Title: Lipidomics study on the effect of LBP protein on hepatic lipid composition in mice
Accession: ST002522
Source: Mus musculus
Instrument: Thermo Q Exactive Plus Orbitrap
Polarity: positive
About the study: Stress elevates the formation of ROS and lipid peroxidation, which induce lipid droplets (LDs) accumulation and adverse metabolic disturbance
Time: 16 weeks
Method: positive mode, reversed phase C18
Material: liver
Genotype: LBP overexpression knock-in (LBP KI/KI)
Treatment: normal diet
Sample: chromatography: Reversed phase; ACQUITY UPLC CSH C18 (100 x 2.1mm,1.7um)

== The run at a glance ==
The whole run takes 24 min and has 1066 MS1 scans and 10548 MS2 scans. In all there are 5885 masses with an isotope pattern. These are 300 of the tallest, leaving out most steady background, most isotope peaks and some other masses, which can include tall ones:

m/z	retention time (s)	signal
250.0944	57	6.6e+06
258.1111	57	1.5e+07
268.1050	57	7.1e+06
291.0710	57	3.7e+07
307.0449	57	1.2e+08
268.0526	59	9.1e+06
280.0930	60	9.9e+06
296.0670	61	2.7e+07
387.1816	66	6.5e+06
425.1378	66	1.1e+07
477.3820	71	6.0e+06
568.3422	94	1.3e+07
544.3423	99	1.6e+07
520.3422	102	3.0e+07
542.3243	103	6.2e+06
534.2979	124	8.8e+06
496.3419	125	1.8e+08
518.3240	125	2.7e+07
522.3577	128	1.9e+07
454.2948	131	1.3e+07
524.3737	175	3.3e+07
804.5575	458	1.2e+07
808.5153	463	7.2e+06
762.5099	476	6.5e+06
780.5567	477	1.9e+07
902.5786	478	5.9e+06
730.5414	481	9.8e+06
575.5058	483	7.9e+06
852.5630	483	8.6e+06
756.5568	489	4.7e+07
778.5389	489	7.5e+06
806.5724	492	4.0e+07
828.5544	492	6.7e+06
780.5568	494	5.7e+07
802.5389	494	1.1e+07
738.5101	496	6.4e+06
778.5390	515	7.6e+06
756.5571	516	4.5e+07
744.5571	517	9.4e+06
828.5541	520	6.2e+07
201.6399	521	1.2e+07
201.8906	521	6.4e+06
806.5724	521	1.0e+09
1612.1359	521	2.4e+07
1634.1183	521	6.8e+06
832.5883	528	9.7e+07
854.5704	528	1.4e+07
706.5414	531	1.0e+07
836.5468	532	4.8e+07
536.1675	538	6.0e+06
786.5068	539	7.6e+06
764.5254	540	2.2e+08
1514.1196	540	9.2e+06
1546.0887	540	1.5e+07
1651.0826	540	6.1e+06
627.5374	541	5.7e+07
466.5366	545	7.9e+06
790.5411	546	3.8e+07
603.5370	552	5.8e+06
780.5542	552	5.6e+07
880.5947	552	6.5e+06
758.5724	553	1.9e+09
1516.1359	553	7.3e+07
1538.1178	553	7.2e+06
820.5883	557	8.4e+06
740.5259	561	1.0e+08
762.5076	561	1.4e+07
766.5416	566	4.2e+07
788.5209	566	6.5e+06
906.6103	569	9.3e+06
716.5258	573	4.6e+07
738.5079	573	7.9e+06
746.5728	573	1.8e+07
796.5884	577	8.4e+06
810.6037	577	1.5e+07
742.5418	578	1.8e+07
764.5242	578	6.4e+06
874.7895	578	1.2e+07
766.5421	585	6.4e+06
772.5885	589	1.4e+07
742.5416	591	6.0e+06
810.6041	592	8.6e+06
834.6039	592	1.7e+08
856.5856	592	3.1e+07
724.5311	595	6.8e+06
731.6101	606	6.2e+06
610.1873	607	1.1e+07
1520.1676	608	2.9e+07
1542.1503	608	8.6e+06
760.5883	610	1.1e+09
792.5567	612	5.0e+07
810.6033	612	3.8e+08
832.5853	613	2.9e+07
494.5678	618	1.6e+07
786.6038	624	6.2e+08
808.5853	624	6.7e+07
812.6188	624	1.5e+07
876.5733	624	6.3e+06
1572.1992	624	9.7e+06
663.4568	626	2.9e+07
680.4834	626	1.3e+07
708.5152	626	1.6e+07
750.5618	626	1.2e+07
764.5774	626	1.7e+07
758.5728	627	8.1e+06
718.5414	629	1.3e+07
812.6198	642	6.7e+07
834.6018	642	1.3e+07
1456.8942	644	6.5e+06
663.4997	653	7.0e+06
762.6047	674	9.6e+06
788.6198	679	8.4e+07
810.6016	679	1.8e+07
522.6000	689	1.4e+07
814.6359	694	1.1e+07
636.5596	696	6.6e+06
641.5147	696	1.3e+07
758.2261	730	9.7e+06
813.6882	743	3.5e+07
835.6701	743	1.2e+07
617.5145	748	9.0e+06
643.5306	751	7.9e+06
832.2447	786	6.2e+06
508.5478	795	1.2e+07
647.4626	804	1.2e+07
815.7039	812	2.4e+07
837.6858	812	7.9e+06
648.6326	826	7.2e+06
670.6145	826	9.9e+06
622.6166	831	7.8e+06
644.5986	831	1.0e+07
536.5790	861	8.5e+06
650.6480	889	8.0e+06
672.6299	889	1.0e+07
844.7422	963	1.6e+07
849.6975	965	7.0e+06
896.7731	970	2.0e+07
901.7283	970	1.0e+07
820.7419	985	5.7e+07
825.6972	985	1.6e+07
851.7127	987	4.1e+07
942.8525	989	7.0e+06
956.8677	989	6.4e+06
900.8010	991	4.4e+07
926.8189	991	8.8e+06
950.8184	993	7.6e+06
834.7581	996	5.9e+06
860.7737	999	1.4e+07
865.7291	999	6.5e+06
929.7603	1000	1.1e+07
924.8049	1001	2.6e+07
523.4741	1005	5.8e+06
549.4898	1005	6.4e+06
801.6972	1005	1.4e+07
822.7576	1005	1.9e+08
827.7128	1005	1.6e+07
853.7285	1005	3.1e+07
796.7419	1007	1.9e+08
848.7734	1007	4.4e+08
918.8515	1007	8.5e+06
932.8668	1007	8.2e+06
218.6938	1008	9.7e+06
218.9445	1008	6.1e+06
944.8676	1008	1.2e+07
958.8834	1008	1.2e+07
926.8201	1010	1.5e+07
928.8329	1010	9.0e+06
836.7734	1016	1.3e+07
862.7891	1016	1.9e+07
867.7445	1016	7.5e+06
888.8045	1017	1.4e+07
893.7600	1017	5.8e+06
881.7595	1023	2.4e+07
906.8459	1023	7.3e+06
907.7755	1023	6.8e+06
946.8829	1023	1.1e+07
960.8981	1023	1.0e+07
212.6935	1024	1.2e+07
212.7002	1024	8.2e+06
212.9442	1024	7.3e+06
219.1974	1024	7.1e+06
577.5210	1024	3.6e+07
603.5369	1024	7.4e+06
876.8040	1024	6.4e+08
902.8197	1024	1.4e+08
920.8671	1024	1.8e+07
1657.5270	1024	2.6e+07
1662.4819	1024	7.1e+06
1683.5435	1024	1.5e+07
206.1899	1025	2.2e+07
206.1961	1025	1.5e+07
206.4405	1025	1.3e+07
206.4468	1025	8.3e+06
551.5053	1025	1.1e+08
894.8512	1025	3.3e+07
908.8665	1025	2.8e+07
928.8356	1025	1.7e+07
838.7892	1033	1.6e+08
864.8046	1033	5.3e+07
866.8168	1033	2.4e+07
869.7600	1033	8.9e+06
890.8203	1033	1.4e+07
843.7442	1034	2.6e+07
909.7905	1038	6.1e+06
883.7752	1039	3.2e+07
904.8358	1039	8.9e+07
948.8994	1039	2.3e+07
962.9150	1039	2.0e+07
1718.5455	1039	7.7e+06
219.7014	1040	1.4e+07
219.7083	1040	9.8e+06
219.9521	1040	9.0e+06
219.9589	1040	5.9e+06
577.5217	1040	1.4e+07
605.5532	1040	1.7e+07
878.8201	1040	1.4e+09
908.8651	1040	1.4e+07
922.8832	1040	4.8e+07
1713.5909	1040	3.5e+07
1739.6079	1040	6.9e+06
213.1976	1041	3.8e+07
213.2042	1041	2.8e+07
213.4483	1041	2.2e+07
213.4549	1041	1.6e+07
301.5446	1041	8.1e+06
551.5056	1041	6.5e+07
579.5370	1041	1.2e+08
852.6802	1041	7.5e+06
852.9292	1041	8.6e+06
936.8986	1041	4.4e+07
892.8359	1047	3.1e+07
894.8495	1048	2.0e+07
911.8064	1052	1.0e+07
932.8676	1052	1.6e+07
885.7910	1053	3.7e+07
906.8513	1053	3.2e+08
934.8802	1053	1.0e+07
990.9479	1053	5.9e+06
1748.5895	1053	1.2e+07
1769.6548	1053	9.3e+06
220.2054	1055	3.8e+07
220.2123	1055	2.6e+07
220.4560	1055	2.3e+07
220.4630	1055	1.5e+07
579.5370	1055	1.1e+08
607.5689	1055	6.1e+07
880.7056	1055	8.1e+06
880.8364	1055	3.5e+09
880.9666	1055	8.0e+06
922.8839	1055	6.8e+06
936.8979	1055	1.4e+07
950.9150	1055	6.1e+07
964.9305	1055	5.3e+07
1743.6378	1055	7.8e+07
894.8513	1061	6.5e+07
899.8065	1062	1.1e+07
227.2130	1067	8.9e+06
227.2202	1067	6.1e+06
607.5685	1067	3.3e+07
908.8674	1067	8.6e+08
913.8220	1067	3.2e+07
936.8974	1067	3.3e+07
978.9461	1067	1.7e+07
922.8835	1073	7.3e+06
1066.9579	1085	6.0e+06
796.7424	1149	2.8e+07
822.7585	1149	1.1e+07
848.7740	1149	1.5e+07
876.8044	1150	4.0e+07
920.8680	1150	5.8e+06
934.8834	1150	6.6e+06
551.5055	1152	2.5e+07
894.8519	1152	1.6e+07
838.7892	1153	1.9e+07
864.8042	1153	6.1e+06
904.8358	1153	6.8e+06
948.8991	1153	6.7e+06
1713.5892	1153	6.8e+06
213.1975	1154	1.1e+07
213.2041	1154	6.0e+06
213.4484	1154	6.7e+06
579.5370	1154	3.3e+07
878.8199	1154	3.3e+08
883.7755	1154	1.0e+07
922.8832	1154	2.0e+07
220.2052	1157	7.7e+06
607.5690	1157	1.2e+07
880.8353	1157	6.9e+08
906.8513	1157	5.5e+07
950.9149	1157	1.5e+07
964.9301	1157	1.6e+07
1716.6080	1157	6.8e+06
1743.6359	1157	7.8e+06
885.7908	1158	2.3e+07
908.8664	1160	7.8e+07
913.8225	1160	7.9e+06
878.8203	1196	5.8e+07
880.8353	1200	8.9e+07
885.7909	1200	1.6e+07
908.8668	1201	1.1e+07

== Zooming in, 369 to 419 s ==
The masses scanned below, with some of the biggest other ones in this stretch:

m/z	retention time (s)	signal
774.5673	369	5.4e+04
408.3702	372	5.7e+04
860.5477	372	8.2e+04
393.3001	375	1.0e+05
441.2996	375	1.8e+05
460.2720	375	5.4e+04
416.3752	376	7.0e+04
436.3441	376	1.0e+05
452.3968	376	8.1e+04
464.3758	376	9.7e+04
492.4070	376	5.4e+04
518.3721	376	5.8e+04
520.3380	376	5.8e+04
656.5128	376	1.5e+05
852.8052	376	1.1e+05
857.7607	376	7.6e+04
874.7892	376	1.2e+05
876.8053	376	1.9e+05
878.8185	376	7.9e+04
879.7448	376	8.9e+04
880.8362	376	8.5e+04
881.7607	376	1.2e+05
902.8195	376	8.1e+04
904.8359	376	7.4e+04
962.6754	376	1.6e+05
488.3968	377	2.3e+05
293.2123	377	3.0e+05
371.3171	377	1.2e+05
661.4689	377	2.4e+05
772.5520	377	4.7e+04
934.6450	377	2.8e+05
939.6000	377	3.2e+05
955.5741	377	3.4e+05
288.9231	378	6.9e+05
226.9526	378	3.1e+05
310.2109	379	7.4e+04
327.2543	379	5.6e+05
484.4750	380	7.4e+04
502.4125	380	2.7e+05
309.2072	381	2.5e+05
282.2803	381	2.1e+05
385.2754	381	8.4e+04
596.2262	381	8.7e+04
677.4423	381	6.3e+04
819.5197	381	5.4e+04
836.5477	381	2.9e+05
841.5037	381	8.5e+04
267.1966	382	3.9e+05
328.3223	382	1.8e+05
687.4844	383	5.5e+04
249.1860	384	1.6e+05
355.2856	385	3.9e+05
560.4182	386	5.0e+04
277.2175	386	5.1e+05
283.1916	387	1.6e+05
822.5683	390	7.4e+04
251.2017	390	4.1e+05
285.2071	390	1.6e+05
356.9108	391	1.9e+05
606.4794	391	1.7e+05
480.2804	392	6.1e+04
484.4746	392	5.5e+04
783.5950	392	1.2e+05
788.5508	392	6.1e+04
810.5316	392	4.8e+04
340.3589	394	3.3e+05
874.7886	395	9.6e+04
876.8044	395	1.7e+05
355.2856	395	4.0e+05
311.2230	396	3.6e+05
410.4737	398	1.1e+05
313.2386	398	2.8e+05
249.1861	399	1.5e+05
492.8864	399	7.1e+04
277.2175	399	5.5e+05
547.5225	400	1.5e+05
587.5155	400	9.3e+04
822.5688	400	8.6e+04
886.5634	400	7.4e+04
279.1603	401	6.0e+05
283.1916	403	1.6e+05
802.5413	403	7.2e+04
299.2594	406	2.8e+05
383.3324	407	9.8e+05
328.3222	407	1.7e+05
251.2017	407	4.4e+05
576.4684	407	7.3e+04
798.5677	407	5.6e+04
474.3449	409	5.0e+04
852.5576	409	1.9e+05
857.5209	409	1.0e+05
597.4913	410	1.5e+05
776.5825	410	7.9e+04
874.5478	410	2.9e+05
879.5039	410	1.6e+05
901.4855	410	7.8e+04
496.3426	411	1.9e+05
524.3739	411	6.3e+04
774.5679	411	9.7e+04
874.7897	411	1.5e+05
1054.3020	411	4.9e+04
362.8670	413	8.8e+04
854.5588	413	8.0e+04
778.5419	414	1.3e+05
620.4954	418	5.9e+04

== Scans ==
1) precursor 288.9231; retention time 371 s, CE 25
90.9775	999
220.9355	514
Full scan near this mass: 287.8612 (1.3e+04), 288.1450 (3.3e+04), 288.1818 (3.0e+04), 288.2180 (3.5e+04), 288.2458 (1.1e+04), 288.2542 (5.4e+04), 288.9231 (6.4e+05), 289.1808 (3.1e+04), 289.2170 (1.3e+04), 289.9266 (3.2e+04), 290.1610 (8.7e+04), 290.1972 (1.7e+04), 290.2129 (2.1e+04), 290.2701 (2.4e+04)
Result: Reads as inorganic or metal-containing ion. Confidence 0.65.

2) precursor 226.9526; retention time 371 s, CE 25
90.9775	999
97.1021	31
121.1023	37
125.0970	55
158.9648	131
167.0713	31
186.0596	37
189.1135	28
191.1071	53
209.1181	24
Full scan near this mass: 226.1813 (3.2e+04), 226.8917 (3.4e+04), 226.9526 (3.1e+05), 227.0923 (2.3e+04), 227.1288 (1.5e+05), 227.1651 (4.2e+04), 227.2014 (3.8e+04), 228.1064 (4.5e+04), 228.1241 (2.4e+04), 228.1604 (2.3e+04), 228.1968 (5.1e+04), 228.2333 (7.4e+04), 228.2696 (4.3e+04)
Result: Reads as salt cluster ion. Confidence 0.97. The spectrum may be mixed.

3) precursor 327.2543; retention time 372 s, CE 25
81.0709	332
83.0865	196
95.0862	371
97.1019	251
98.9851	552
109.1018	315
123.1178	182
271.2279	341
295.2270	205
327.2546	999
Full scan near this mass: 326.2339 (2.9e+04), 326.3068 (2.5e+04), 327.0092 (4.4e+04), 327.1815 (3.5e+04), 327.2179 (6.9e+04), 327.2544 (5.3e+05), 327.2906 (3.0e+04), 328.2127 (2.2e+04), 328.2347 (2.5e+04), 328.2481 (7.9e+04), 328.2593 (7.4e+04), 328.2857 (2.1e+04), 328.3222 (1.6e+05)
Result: Ion formula C19H35O4+; adduct and structure open. This scan alone may not settle the call. Confidence 0.95.
Fragment ions:
- m/z 327.2546 precursor
- m/z 123.1178 C9H15+
- m/z 109.1018 C8H13+
- m/z 97.1019 C7H13+
- m/z 95.0862 C7H11+
- m/z 83.0865 C6H11+
- m/z 81.0709 C6H9+

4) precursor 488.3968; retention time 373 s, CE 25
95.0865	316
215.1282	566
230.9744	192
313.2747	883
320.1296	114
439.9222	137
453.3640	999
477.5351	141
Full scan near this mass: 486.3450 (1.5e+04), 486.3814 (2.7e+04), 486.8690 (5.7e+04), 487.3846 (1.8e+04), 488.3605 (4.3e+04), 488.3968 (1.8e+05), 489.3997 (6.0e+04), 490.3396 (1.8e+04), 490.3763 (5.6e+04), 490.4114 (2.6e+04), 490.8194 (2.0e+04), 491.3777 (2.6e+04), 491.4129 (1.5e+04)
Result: Ion formula C27H54NO6+; adduct and structure open. This scan alone may not settle the call.

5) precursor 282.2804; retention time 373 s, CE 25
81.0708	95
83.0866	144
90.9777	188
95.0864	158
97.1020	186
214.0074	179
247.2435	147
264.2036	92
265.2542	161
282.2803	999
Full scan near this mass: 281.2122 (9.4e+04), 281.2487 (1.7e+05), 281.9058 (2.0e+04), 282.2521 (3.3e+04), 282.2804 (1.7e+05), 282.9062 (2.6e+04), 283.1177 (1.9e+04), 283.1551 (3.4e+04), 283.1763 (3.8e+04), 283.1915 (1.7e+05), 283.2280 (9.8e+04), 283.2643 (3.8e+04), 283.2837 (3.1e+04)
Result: Ion formula C18H36NO+; adduct and structure open. Confidence 1.00.
Fragment ions:
- m/z 282.2803 precursor
- m/z 265.2542 C18H33O+ (loss of NH3)
- m/z 247.2435 C18H31+ (loss of H2O + NH3)
- m/z 97.1020 C7H13+
- m/z 95.0864 C7H11+
- m/z 83.0866 C6H11+
- m/z 81.0708 C6H9+

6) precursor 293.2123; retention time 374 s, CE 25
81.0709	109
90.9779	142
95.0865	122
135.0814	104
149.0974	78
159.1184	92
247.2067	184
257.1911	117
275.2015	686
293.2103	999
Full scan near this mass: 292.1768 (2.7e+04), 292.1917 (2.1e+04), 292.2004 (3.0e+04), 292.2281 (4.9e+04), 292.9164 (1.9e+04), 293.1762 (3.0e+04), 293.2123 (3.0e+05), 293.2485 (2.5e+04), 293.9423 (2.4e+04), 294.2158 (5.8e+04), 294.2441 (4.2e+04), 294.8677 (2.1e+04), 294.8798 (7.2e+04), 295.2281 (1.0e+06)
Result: Mass differences fit H2O to 275.2015, 2 H2O to 257.1911, CH2O2 to 247.2067. Small ions: 159.1184 C12H15+, 149.0974 C10H13O+, 135.0814 C9H11O+, 95.0865 C7H11+, 81.0709 C6H9+.

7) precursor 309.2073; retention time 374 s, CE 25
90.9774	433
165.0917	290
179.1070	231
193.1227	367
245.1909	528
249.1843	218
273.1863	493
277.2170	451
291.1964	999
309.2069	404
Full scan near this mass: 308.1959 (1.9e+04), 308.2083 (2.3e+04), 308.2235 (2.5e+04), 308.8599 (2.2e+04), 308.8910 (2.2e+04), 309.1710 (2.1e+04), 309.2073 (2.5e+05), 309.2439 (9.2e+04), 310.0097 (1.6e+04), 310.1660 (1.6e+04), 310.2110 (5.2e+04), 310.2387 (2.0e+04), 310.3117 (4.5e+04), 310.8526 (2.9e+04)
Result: Ion formula probably C18H29O4+. This spectrum alone may not be enough to confirm it.

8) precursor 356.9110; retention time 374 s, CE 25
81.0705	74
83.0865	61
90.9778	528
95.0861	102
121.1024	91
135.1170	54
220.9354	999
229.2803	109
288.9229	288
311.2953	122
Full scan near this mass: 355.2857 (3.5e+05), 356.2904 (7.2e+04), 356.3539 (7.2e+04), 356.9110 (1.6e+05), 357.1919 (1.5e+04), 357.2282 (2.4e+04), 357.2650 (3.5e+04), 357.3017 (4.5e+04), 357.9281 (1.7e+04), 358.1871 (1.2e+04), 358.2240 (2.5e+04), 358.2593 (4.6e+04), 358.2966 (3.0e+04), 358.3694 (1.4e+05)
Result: Small ions: 121.1024 C9H13+, 95.0861 C7H11+, 83.0865 C6H11+, 81.0705 C6H9+.

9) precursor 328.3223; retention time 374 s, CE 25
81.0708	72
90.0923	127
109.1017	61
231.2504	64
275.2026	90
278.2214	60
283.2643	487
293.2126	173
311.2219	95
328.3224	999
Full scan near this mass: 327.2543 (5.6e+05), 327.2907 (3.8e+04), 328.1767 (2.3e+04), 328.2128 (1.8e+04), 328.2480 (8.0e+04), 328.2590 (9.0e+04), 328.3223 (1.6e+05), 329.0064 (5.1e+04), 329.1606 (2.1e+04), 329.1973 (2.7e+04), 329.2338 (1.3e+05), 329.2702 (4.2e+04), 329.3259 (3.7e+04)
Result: Ion formula probably C20H42NO2+. This ion alone may not settle the call. The spectrum may be mixed.

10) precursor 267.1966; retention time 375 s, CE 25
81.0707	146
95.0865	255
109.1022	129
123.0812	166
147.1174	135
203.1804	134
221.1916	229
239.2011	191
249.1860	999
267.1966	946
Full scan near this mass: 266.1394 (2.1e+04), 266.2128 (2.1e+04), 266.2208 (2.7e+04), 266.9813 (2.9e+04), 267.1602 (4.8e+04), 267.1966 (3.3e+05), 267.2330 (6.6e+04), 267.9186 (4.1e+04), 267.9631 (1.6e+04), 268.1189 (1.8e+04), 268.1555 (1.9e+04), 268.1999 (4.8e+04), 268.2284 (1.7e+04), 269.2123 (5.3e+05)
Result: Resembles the [M+H]+ spectrum of FA 18:2;O (m/z 297.2424); the precursor differs by -C2H6. (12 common, 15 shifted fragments) Likely C16H26O3, observed as [M+H]+. The scaffold is a hypothesis.
Fragment ions:
- m/z 267.1966 precursor
- m/z 249.1860 C16H25O2+ (loss of H2O)
- m/z 221.1916 C15H25O+ (loss of CH2O2)
- m/z 203.1804 C15H23+ (loss of CH2O2 + H2O)
- m/z 147.1174 C11H15+
- m/z 123.0812 C8H11O+
- m/z 109.1022 C8H13+
- m/z 95.0865 C7H11+
- m/z 81.0707 C6H9+

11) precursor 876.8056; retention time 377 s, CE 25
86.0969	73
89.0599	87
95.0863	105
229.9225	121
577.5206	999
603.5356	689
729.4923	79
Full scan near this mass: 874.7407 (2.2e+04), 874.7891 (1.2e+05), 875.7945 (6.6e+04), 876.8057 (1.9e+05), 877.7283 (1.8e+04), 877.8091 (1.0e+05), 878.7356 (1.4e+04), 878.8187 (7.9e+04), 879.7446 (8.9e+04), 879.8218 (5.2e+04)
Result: triacylglycerol; TG 52:2; C55H102O6; [M+NH4]+.
Fragment ions:
- m/z 95.0863 C7H11+

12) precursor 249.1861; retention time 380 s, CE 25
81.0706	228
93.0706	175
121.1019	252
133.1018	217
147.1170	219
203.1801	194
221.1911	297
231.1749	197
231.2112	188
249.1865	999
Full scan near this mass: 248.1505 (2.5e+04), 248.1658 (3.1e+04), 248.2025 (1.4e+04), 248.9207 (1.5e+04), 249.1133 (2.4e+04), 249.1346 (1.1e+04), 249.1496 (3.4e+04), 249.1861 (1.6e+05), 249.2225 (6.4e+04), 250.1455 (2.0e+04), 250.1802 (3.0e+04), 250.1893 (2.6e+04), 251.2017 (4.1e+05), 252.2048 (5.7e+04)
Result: Ion formula C16H25O2+; adduct and structure open. Confidence 1.00.
Fragment ions:
- m/z 249.1865 precursor
- m/z 221.1911 C15H25O+ (loss of CO)
- m/z 203.1801 C15H23+ (loss of CH2O2)
- m/z 147.1170 C11H15+
- m/z 133.1018 C10H13+
- m/z 121.1019 C9H13+
- m/z 93.0706 C7H9+
- m/z 81.0706 C6H9+

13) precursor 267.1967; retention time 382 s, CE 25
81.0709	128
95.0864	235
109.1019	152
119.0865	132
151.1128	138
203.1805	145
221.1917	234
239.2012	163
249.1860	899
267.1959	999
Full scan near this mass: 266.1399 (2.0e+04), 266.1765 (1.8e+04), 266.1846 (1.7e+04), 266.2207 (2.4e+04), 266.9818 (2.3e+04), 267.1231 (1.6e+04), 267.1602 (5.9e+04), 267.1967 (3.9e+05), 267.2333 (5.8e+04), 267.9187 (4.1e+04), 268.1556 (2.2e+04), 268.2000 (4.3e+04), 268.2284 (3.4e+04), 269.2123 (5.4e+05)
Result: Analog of FA 18:2;O; mass difference -30.0470, -C2H6. 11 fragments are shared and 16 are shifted. Likely C16H26O3, observed as [M+H]+. The scaffold is a hypothesis.
Fragment ions:
- m/z 267.1959 precursor
- m/z 249.1860 C16H25O2+ (loss of H2O)
- m/z 221.1917 C15H25O+ (loss of CH2O2)
- m/z 203.1805 C15H23+ (loss of CH2O2 + H2O)
- m/z 151.1128 C10H15O+
- m/z 119.0865 C9H11+
- m/z 109.1019 C8H13+
- m/z 95.0864 C7H11+
- m/z 81.0709 C6H9+

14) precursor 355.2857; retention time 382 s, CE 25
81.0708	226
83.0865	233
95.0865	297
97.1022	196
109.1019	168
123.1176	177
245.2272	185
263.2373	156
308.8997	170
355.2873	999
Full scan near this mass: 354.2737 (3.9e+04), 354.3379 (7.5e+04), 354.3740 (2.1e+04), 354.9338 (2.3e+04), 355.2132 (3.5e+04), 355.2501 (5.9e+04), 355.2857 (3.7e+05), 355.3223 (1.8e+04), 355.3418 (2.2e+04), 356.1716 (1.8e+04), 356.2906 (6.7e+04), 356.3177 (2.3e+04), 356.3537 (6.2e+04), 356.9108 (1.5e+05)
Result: Ion formula C21H39O4+; adduct and structure open. Possibly formed in the source. Confidence 0.99.
Fragment ions:
- m/z 355.2873 precursor
- m/z 123.1176 C9H15+
- m/z 109.1019 C8H13+
- m/z 97.1022 C7H13+
- m/z 95.0865 C7H11+
- m/z 83.0865 C6H11+
- m/z 81.0708 C6H9+

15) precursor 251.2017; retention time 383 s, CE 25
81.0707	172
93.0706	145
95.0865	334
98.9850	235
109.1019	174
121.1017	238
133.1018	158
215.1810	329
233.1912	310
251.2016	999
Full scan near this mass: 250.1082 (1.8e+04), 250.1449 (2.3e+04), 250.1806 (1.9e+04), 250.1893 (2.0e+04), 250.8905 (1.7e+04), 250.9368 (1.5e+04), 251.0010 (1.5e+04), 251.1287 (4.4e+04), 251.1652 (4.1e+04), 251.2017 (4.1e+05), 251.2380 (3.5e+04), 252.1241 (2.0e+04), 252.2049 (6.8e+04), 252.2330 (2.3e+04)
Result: Ion formula C16H27O2+; adduct and structure open. Confidence 1.00.
Fragment ions:
- m/z 251.2016 precursor
- m/z 233.1912 C16H25O+ (loss of H2O)
- m/z 215.1810 C16H23+ (loss of 2 H2O)
- m/z 133.1018 C10H13+
- m/z 121.1017 C9H13+
- m/z 109.1019 C8H13+
- m/z 95.0865 C7H11+
- m/z 93.0706 C7H9+
- m/z 81.0707 C6H9+

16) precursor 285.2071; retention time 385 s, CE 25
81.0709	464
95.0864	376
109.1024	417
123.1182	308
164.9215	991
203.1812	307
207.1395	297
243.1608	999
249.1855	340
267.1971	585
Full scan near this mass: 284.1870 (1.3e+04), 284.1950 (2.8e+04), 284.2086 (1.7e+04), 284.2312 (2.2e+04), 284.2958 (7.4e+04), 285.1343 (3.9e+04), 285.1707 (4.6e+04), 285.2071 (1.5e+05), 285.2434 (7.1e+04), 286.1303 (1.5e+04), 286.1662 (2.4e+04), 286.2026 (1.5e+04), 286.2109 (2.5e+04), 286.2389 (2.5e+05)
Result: Ion formula C16H29O4+; adduct and structure open. Confidence 0.98.
Fragment ions:
- m/z 267.1971 C16H27O3+ (loss of H2O)
- m/z 243.1608 C13H23O4+ (loss of C3H6)
- m/z 207.1395 C13H19O2+
- m/z 203.1812 C15H23+
- m/z 123.1182 C9H15+
- m/z 109.1024 C8H13+
- m/z 95.0864 C7H11+
- m/z 81.0709 C6H9+

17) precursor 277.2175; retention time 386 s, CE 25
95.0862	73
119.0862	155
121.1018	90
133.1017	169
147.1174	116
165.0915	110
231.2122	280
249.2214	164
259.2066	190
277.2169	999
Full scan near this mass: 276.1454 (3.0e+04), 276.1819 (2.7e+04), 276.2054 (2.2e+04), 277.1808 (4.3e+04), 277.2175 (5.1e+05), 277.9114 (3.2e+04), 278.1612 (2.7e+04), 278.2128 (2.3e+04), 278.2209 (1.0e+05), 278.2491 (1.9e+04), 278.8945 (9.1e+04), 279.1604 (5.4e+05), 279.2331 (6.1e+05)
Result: Ion formula C18H29O2+; adduct and structure open. Confidence 1.00.
Fragment ions:
- m/z 277.2169 precursor
- m/z 231.2122 C17H27+ (loss of CH2O2)
- m/z 165.0915 C10H13O2+
- m/z 147.1174 C11H15+
- m/z 133.1017 C10H13+
- m/z 121.1018 C9H13+
- m/z 119.0862 C9H11+
- m/z 95.0862 C7H11+

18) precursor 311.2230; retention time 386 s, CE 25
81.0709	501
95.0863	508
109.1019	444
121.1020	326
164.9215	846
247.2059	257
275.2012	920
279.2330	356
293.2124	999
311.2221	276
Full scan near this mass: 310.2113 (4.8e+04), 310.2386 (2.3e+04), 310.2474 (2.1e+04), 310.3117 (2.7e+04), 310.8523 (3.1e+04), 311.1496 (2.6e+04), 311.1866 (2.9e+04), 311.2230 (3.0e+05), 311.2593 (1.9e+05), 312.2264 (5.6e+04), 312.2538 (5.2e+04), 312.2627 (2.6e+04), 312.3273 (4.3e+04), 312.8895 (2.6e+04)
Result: Ion formula C18H31O4+; adduct and structure open. Confidence 1.00.
Fragment ions:
- m/z 311.2221 precursor
- m/z 293.2124 C18H29O3+ (loss of H2O)
- m/z 121.1020 C9H13+
- m/z 109.1019 C8H13+
- m/z 95.0863 C7H11+
- m/z 81.0709 C6H9+

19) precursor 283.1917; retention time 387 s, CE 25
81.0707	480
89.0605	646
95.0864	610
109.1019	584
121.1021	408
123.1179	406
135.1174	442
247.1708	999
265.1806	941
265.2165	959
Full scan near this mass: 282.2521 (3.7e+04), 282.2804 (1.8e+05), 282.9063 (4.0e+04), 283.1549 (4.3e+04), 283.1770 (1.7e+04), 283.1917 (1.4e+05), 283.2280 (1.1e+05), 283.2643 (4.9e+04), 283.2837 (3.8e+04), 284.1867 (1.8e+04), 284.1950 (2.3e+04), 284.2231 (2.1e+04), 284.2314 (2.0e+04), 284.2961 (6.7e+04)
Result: Ion formula C16H27O4+; adduct and structure open. Confidence 0.99.
Fragment ions:
- m/z 247.1708 C16H23O2+ (loss of 2 H2O)
- m/z 135.1174 C10H15+
- m/z 123.1179 C9H15+
- m/z 121.1021 C9H13+
- m/z 109.1019 C8H13+
- m/z 95.0864 C7H11+
- m/z 81.0707 C6H9+

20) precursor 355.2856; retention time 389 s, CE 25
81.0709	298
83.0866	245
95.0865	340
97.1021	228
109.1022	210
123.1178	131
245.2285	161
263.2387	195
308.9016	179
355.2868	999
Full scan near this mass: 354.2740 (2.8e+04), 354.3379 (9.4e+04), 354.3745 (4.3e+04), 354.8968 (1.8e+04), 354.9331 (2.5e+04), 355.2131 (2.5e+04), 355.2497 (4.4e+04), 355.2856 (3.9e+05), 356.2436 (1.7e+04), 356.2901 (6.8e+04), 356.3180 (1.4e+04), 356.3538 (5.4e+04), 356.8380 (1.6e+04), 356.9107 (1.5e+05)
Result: Ion formula C21H39O4+; adduct and structure open. Possibly formed in the source. Confidence 0.99.
Fragment ions:
- m/z 355.2868 precursor
- m/z 263.2387 C18H31O+ (loss of C3H8O3)
- m/z 245.2285 C18H29+
- m/z 123.1178 C9H15+
- m/z 109.1022 C8H13+
- m/z 97.1021 C7H13+
- m/z 95.0865 C7H11+
- m/z 83.0866 C6H11+
- m/z 81.0709 C6H9+

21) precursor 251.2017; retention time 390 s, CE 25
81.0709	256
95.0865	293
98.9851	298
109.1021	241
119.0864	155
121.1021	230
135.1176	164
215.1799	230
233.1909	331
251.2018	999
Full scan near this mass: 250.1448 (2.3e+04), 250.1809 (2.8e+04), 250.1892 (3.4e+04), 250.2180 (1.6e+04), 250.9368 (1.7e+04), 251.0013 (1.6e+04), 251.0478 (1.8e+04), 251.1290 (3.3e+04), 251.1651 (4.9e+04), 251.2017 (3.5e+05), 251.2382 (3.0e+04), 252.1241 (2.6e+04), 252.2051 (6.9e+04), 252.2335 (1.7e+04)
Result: Ion formula C16H27O2+; adduct and structure open. Confidence 1.00.
Fragment ions:
- m/z 251.2018 precursor
- m/z 233.1909 C16H25O+ (loss of H2O)
- m/z 135.1176 C10H15+
- m/z 121.1021 C9H13+
- m/z 119.0864 C9H11+
- m/z 109.1021 C8H13+
- m/z 95.0865 C7H11+
- m/z 81.0709 C6H9+

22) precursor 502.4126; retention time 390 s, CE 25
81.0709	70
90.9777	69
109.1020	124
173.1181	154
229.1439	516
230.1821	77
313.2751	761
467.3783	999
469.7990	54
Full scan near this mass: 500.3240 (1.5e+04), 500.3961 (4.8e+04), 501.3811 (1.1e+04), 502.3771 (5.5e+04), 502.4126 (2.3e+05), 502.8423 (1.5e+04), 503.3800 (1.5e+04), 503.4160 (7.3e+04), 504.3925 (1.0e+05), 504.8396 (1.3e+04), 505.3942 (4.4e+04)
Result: Ion formula probably C28H56NO6+.
Fragment ions:
- m/z 467.3783 C28H51O5+ (loss of H2O + NH3)
- m/z 313.2751 C19H37O3+
- m/z 173.1181 C9H17O3+
- m/z 109.1020 C8H13+
- m/z 81.0709 C6H9+

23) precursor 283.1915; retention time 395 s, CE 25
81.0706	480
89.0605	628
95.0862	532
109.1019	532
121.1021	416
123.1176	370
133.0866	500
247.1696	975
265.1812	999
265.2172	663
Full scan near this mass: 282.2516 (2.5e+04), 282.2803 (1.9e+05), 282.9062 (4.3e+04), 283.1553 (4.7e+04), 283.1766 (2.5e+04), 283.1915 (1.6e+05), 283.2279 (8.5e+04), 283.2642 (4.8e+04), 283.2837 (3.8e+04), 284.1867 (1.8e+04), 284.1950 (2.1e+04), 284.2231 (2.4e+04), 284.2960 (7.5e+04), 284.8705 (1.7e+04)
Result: Ion formula C16H27O4+; adduct and structure open. Confidence 0.99.
Fragment ions:
- m/z 265.1812 C16H25O3+ (loss of H2O)
- m/z 123.1176 C9H15+
- m/z 121.1021 C9H13+
- m/z 109.1019 C8H13+
- m/z 95.0862 C7H11+
- m/z 81.0706 C6H9+

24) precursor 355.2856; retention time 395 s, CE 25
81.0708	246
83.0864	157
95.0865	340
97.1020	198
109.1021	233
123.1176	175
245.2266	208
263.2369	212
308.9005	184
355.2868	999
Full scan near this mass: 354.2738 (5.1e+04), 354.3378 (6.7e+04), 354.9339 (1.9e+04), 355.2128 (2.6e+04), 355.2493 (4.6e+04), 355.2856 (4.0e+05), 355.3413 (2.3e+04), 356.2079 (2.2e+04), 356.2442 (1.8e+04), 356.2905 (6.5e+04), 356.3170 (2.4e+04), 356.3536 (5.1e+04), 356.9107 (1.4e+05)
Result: Ion formula C21H39O4+; adduct and structure open. Confidence 0.99.
Fragment ions:
- m/z 355.2868 precursor
- m/z 123.1176 C9H15+
- m/z 109.1021 C8H13+
- m/z 97.1020 C7H13+
- m/z 95.0865 C7H11+
- m/z 83.0864 C6H11+
- m/z 81.0708 C6H9+

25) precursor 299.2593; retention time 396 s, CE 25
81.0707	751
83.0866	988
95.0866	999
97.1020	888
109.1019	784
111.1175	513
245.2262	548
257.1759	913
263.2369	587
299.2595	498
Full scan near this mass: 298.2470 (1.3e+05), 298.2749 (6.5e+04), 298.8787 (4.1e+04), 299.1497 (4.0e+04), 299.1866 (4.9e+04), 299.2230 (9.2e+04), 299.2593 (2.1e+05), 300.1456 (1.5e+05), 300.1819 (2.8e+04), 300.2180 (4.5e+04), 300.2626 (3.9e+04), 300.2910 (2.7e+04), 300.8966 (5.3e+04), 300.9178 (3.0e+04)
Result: Ion formula C18H35O3+; adduct and structure open. Confidence 1.00.
Fragment ions:
- m/z 299.2595 precursor
- m/z 111.1175 C8H15+
- m/z 109.1019 C8H13+
- m/z 97.1020 C7H13+
- m/z 95.0866 C7H11+
- m/z 83.0866 C6H11+
- m/z 81.0707 C6H9+

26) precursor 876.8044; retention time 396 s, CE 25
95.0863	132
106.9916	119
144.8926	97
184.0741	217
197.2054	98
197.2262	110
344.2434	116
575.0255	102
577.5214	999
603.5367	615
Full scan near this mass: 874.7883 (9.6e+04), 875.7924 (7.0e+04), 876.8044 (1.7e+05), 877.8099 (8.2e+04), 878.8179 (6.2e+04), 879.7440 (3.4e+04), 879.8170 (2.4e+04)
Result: [M+NH4]+ of TG 52:2, C55H102O6 (rule-based lipid annotation).
Fragment ions:
- m/z 95.0863 C7H11+

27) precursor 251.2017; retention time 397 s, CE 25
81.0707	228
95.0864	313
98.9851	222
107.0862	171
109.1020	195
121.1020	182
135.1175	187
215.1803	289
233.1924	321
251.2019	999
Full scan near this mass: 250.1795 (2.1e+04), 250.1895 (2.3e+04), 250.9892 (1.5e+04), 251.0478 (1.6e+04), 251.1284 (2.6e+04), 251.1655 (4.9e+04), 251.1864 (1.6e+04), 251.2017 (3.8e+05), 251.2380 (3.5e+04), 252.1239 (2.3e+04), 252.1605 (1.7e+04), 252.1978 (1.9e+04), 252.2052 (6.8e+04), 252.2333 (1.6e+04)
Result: Ion formula C16H27O2+; adduct and structure open. Confidence 1.00.
Fragment ions:
- m/z 251.2019 precursor
- m/z 233.1924 C16H25O+ (loss of H2O)
- m/z 215.1803 C16H23+ (loss of 2 H2O)
- m/z 135.1175 C10H15+
- m/z 121.1020 C9H13+
- m/z 109.1020 C8H13+
- m/z 107.0862 C8H11+
- m/z 95.0864 C7H11+
- m/z 81.0707 C6H9+

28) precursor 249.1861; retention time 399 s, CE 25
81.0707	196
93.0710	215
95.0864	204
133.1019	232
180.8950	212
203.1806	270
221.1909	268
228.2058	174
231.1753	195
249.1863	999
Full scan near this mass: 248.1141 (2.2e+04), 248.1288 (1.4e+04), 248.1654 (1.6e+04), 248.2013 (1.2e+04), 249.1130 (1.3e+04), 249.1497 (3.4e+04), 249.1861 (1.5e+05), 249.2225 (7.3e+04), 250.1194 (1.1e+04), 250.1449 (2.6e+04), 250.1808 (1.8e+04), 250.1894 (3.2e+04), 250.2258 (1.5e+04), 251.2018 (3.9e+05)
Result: Ion formula C16H25O2+; adduct and structure open. Confidence 1.00.
Fragment ions:
- m/z 249.1863 precursor
- m/z 231.1753 C16H23O+ (loss of H2O)
- m/z 221.1909 C15H25O+ (loss of CO)
- m/z 203.1806 C15H23+ (loss of CH2O2)
- m/z 133.1019 C10H13+
- m/z 95.0864 C7H11+
- m/z 93.0710 C7H9+
- m/z 81.0707 C6H9+

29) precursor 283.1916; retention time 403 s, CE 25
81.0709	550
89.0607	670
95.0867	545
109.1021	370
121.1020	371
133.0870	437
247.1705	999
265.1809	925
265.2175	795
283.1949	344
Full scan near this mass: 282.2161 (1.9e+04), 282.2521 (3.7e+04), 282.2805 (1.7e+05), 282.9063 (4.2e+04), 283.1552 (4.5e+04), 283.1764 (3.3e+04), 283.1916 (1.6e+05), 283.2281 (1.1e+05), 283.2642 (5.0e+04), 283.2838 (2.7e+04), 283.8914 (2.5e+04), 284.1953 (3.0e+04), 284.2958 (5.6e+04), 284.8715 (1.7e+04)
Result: Ion formula C16H27O4+; adduct and structure open. Confidence 0.99.
Fragment ions:
- m/z 283.1949 precursor
- m/z 247.1705 C16H23O2+ (loss of 2 H2O)
- m/z 121.1020 C9H13+
- m/z 109.1021 C8H13+
- m/z 95.0867 C7H11+
- m/z 81.0709 C6H9+

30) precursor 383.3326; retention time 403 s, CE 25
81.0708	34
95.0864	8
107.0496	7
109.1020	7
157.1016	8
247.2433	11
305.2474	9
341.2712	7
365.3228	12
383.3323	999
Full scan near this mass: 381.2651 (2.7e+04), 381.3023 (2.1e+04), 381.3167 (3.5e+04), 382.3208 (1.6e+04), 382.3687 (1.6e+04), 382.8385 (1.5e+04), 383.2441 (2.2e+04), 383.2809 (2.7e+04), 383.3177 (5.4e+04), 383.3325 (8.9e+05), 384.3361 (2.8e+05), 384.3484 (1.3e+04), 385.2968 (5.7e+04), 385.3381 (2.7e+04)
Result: Ion formula C27H43O+; adduct and structure open. Confidence 1.00.
Fragment ions:
- m/z 383.3323 precursor
- m/z 365.3228 C27H41+ (loss of H2O)
- m/z 247.2433 C18H31+
- m/z 157.1016 C12H13+
- m/z 109.1020 C8H13+
- m/z 107.0496 C7H7O+
- m/z 95.0864 C7H11+
- m/z 81.0708 C6H9+

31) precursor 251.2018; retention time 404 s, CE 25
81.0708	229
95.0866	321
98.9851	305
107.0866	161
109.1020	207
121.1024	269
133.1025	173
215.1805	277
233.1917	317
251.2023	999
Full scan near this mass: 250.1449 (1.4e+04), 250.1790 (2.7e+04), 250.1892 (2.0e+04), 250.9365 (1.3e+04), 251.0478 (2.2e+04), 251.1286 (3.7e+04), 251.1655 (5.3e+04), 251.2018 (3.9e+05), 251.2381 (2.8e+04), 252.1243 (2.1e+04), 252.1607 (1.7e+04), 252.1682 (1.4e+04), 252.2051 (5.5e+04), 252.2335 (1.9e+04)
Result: Ion formula C16H27O2+; adduct and structure open. Confidence 1.00.
Fragment ions:
- m/z 251.2023 precursor
- m/z 233.1917 C16H25O+ (loss of H2O)
- m/z 215.1805 C16H23+ (loss of 2 H2O)
- m/z 133.1025 C10H13+
- m/z 121.1024 C9H13+
- m/z 109.1020 C8H13+
- m/z 107.0866 C8H11+
- m/z 95.0866 C7H11+
- m/z 81.0708 C6H9+

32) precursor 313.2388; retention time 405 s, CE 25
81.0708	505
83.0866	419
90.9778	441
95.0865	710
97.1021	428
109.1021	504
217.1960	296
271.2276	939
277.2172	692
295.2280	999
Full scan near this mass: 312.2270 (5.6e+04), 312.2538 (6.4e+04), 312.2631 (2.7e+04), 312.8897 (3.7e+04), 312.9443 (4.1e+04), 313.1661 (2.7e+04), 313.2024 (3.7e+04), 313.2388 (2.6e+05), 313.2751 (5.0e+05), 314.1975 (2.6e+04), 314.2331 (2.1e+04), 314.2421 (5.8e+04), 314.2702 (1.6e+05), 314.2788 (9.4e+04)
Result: Ion formula C18H33O4+; adduct and structure open. Confidence 1.00.
Fragment ions:
- m/z 295.2280 C18H31O3+ (loss of H2O)
- m/z 217.1960 C16H25+
- m/z 109.1021 C8H13+
- m/z 97.1021 C7H13+
- m/z 95.0865 C7H11+
- m/z 83.0866 C6H11+
- m/z 81.0708 C6H9+

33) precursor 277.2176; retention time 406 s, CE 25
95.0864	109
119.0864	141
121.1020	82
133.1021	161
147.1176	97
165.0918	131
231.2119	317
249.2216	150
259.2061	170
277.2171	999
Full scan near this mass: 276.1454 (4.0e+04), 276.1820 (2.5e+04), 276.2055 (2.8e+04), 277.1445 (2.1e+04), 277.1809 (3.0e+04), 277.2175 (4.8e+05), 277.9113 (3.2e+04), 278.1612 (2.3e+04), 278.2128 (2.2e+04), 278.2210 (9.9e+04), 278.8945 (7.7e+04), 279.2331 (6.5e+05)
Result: Ion formula C18H29O2+; adduct and structure open. Confidence 1.00.
Fragment ions:
- m/z 277.2171 precursor
- m/z 231.2119 C17H27+ (loss of CH2O2)
- m/z 165.0918 C10H13O2+
- m/z 147.1176 C11H15+
- m/z 133.1021 C10H13+
- m/z 121.1020 C9H13+
- m/z 119.0864 C9H11+
- m/z 95.0864 C7H11+

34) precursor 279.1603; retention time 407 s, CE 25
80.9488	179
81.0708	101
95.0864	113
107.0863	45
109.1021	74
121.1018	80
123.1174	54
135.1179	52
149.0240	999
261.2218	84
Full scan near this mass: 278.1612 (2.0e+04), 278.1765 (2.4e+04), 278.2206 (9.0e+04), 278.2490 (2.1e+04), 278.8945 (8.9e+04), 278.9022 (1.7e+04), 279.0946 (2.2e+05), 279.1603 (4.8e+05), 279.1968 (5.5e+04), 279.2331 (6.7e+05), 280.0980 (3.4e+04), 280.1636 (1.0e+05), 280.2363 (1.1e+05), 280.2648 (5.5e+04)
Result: Ion C16H23O4+, likely [M+H]+ of C16H22O4; structure open. Confidence 0.88.
Candidates for C16H22O4 [M+H]+, with the chance of each:
- Dibutyl phthalate, CCCCOC(=O)c1ccccc1C(=O)OCCCC (0.27)
- Diisobutyl phthalate, CC(C)COC(=O)c1ccccc1C(=O)OCC(C)C (0.06)
- Octyl hydrogen phthalate, CCCCCCCCOC(=O)c1ccccc1C(=O)O (0.05)
- 2-O-butan-2-yl 1-O-butyl benzene-1,2-dicarboxylate, CCCCOC(=O)c1ccccc1C(=O)OC(C)CC (0.04)
- something else (0.58)
Fragment ions:
- m/z 149.0240 C8H5O3+
- m/z 135.1179 C10H15+
- m/z 123.1174 C9H15+
- m/z 121.1018 C9H13+
- m/z 109.1021 C8H13+
- m/z 107.0863 C8H11+
- m/z 95.0864 C7H11+
- m/z 81.0708 C6H9+

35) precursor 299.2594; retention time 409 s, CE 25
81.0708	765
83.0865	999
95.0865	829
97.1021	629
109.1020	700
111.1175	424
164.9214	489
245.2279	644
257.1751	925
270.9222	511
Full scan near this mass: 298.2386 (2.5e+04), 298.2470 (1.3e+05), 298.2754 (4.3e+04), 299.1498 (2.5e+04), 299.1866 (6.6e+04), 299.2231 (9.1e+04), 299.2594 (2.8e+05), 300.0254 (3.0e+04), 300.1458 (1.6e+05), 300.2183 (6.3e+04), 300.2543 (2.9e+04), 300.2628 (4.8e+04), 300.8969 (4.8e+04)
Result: Ion formula C18H35O3+; adduct and structure open. Confidence 1.00.
Fragment ions:
- m/z 245.2279 C18H29+ (loss of 3 H2O)
- m/z 111.1175 C8H15+
- m/z 109.1020 C8H13+
- m/z 97.1021 C7H13+
- m/z 95.0865 C7H11+
- m/z 83.0865 C6H11+
- m/z 81.0708 C6H9+

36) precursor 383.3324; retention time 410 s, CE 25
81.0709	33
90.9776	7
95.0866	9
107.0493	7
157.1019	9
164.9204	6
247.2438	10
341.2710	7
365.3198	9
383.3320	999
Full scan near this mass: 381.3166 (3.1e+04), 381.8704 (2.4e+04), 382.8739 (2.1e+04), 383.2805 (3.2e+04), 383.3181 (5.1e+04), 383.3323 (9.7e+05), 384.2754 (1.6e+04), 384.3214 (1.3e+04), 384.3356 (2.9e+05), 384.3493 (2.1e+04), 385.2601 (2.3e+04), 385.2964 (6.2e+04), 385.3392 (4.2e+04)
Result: Ion formula C27H43O+; adduct and structure open. Confidence 1.00.
Fragment ions:
- m/z 383.3320 precursor
- m/z 247.2438 C18H31+
- m/z 157.1019 C12H13+
- m/z 107.0493 C7H7O+
- m/z 95.0866 C7H11+
- m/z 81.0709 C6H9+

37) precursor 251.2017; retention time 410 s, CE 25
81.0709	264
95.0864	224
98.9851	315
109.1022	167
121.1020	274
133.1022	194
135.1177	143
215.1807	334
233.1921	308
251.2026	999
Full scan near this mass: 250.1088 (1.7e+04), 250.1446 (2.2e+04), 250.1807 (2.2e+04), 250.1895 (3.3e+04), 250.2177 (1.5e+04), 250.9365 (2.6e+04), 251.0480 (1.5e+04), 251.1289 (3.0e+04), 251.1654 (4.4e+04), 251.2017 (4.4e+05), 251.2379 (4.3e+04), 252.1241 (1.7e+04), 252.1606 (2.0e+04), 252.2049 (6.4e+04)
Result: Ion formula C16H27O2+; adduct and structure open. Confidence 1.00.
Fragment ions:
- m/z 251.2026 precursor
- m/z 233.1921 C16H25O+ (loss of H2O)
- m/z 215.1807 C16H23+ (loss of 2 H2O)
- m/z 135.1177 C10H15+
- m/z 133.1022 C10H13+
- m/z 121.1020 C9H13+
- m/z 109.1022 C8H13+
- m/z 95.0864 C7H11+
- m/z 81.0709 C6H9+

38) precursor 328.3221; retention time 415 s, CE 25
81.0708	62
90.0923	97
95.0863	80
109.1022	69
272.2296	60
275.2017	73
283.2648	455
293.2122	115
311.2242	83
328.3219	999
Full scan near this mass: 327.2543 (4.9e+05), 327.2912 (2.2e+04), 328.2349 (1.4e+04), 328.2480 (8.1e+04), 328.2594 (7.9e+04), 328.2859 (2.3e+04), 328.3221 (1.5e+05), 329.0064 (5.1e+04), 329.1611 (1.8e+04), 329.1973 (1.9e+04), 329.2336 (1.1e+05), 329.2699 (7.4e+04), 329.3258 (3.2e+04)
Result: Ion formula C20H42NO2+; adduct and structure open. Confidence 0.99.
Candidates for C20H41NO2 [M+H]+, with the chance of each:
- 2-(dimethylamino)ethyl hexadecanoate, CCCCCCCCCCCCCCCC(=O)OCCN(C)C (0.25)
- 1-(dimethylamino)ethyl hexadecanoate, CCCCCCCCCCCCCCCC(=O)OC(C)N(C)C (0.07)
- N-ethyl-N-(2-hydroxyethyl)hexadecanamide, CCCCCCCCCCCCCCCC(=O)N(CC)CCO (0.06)
- something else (0.62)
Fragment ions:
- m/z 328.3219 precursor
- m/z 283.2648 C18H35O2+ (loss of C2H7N)
- m/z 109.1022 C8H13+
- m/z 95.0863 C7H11+
- m/z 90.0923 C4H12NO+
- m/z 81.0708 C6H9+

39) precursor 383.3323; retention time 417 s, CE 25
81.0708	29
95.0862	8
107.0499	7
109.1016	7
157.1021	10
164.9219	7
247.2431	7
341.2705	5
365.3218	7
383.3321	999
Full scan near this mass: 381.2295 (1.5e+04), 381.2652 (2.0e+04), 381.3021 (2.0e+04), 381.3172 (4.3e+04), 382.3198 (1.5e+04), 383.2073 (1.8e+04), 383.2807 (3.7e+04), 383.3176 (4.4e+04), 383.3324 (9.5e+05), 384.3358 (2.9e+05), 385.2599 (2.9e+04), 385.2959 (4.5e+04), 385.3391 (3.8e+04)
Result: Ion formula C27H43O+; adduct and structure open. Confidence 1.00.
Fragment ions:
- m/z 383.3321 precursor
- m/z 247.2431 C18H31+
- m/z 157.1021 C12H13+
- m/z 109.1016 C8H13+
- m/z 107.0499 C7H7O+
- m/z 95.0862 C7H11+
- m/z 81.0708 C6H9+

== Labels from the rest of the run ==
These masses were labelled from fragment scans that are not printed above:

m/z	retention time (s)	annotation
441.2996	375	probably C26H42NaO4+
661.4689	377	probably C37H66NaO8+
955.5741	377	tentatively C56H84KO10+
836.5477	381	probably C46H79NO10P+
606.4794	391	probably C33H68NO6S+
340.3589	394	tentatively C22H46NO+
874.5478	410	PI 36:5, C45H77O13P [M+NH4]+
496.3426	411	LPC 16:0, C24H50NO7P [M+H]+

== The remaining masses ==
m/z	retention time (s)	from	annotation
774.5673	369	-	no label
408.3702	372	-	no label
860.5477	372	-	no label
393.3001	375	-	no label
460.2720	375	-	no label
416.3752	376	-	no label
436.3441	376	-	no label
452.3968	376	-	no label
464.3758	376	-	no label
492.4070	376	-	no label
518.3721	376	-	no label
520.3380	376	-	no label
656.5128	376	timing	probably [M+NH4]+ of the molecule that gives 661.4689 (C37H66O8)
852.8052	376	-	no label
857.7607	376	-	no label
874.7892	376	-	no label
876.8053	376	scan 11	TG 52:2, C55H102O6 [M+NH4]+
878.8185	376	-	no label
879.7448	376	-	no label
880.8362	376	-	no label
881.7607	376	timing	probably [M+Na]+ of the molecule that gives 876.8053 (TG 52:2)
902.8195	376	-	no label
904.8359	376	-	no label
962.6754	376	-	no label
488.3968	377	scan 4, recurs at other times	probably C27H54NO6+ (perhaps background, or a peak's tail)
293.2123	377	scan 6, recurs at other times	no label (perhaps background, or a peak's tail)
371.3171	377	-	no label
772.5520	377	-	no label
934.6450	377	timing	probably [M+NH4]+ of the molecule that gives 955.5741 (tentatively C56H84O10)
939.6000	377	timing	probably [M+Na]+ of the molecule that gives 955.5741 (tentatively C56H84O10)
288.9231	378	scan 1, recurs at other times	probably an inorganic or metal-containing ion (perhaps background, or a peak's tail)
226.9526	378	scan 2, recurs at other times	probably a salt cluster ion (perhaps background, or a peak's tail)
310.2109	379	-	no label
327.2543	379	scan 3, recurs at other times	probably C19H35O4+ (perhaps background, or a peak's tail)
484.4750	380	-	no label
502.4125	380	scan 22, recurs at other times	tentatively C28H56NO6+ (perhaps background, or a peak's tail)
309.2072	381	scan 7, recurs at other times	tentatively C18H29O4+ (perhaps background, or a peak's tail)
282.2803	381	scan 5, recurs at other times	C18H36NO+ (perhaps background, or a peak's tail)
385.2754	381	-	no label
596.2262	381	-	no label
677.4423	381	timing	probably [M+K]+ of the molecule that gives 661.4689 (C37H66O8)
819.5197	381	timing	probably [M+H]+ of the molecule that gives 836.5477 (C46H75O10P)
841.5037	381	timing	probably [M+Na]+ of the molecule that gives 836.5477 (C46H75O10P)
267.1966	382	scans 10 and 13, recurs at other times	probably C16H26O3 [M+H]+ (perhaps background, or a peak's tail)
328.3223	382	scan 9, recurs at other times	tentatively C20H42NO2+ (the spectrum may be mixed) (perhaps background, or a peak's tail)
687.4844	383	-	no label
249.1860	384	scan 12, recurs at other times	C16H25O2+ (perhaps background, or a peak's tail)
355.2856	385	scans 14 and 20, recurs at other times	C21H39O4+ (perhaps background, or a peak's tail)
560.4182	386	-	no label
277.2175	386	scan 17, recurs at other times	C18H29O2+ (perhaps background, or a peak's tail)
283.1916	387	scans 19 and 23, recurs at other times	C16H27O4+ (perhaps background, or a peak's tail)
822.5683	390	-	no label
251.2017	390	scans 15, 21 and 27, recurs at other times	C16H27O2+ (perhaps background, or a peak's tail)
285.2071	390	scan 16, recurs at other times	C16H29O4+ (perhaps background, or a peak's tail)
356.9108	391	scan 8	no label
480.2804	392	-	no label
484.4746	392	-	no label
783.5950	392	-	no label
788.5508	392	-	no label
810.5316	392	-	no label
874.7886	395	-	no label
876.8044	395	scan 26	TG 52:2, C55H102O6 [M+NH4]+
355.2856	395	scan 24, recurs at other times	C21H39O4+ (perhaps background, or a peak's tail)
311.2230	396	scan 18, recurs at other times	C18H31O4+ (perhaps background, or a peak's tail)
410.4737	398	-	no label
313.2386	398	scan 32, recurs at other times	C18H33O4+ (perhaps background, or a peak's tail)
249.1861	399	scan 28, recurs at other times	C16H25O2+ (perhaps background, or a peak's tail)
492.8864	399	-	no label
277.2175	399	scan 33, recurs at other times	C18H29O2+ (perhaps background, or a peak's tail)
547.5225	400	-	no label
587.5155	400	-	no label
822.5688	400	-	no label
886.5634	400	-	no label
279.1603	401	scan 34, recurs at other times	probably C16H22O4 [M+H]+ (perhaps background, or a peak's tail)
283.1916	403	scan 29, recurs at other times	C16H27O4+ (perhaps background, or a peak's tail)
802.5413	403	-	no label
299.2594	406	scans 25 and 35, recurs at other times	C18H35O3+ (perhaps background, or a peak's tail)
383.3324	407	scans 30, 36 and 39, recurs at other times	C27H43O+ (perhaps background, or a peak's tail)
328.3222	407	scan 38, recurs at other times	C20H42NO2+ (perhaps background, or a peak's tail)
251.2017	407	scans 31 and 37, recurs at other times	C16H27O2+ (perhaps background, or a peak's tail)
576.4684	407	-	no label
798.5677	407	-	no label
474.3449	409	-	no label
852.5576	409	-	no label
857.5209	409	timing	probably [M+H]+ of the molecule that gives 874.5478 (PI 36:5)
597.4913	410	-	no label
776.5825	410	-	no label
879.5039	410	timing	probably [M+Na]+ of the molecule that gives 874.5478 (PI 36:5)
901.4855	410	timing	probably [M+2Na-H]+ of the molecule that gives 874.5478 (PI 36:5)
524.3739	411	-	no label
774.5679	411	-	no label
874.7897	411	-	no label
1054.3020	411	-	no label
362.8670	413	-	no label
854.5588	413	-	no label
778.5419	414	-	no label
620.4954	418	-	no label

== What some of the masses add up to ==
- At 376 s, 2 masses probably come from one molecule, TG 52:2 (C55H102O6): 876.8053 [M+NH4]+ and 881.7607 [M+Na]+.
- At 377 s, 3 masses probably come from one molecule, C56H84O10: 955.5741 [M+K]+, 939.6000 [M+Na]+ and 934.6450 [M+NH4]+.
- At 377 s, 3 masses probably come from one molecule, C37H66O8: 661.4689 [M+Na]+, 656.5128 [M+NH4]+ and 677.4423 [M+K]+.
- At 381 s, 3 masses probably come from one molecule, C46H75O10P: 836.5477 [M+NH4]+, 819.5197 [M+H]+ and 841.5037 [M+Na]+.
- At 410 s, 4 masses probably come from one molecule, PI 36:5 (C45H77O13P): 874.5478 [M+NH4]+, 857.5209 [M+H]+, 879.5039 [M+Na]+ and 901.4855 [M+2Na-H]+.